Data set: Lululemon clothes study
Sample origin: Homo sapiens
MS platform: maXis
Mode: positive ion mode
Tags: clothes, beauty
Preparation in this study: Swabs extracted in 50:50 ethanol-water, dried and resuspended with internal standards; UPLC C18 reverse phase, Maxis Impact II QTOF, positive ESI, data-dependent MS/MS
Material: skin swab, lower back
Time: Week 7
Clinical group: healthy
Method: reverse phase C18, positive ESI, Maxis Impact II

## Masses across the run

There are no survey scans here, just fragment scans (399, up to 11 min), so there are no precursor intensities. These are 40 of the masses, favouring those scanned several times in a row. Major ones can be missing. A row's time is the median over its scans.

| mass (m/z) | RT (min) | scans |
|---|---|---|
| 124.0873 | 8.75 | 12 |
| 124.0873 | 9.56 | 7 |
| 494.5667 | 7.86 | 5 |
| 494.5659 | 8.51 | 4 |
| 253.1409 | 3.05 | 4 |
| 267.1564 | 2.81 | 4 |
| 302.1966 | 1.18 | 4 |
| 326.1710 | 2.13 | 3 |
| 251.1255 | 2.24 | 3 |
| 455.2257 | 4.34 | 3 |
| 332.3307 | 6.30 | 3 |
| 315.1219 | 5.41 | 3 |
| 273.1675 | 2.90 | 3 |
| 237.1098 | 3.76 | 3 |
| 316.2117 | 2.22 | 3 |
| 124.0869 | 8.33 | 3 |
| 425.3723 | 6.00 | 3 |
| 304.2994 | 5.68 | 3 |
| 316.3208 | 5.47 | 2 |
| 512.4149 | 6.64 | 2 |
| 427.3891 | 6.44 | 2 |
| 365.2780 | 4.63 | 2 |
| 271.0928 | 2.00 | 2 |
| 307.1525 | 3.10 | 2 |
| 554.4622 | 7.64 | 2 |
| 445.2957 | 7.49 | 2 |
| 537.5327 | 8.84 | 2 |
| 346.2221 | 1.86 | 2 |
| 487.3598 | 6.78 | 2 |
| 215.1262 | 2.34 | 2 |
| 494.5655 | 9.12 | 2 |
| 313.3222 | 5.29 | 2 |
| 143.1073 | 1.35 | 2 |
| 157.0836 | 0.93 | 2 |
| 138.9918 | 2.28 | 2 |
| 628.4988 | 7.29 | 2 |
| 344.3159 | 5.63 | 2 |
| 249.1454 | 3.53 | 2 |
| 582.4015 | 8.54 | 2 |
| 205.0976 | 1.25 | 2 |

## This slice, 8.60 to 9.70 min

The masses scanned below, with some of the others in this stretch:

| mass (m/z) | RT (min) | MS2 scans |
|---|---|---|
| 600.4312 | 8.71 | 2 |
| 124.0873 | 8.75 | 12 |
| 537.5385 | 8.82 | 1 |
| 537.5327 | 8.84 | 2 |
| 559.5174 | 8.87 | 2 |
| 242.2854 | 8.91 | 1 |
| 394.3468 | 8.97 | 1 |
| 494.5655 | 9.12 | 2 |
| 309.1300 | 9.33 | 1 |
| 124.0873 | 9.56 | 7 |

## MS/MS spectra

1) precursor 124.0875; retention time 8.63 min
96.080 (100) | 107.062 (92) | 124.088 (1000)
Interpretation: Tentative composition C6H10N3+. This scan alone may not settle the call.

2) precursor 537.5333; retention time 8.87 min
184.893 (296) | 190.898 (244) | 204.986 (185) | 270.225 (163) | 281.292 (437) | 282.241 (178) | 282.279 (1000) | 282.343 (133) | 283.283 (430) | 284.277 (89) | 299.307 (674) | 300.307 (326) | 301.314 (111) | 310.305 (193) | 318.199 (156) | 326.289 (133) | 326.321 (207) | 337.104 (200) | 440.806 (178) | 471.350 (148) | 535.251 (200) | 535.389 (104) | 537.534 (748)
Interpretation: Tentative composition C34H69N2O2+. This scan alone may not settle the call.

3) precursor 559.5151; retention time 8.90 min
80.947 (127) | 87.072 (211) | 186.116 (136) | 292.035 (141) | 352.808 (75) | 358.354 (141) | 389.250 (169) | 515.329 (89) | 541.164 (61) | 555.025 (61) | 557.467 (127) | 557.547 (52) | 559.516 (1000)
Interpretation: Tentative composition C34H68N2NaO2+. Another ion of the same compound would help confirm this.

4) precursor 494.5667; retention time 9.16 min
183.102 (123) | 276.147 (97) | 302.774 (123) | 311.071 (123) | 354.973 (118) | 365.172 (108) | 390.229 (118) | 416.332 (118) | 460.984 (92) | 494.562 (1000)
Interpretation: Tentative composition C34H72N+. This scan alone may not settle the call.

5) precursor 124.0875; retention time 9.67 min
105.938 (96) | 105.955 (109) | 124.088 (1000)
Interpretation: Composition C6H10N3+; not identified further. This scan alone may not settle the call.

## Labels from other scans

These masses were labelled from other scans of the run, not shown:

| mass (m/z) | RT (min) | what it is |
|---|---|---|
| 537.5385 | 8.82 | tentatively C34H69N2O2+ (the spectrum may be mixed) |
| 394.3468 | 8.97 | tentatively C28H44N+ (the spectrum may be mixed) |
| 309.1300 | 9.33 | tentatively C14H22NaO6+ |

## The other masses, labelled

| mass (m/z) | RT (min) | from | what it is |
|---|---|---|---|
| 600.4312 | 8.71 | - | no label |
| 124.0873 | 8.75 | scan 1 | tentatively C6H10N3+ |
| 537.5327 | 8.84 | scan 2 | tentatively C34H69N2O2+ |
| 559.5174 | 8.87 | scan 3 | tentatively C34H68N2NaO2+ |
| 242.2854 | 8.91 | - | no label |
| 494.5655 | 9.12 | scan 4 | tentatively C34H72N+ |
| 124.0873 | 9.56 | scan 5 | probably C6H10N3+ |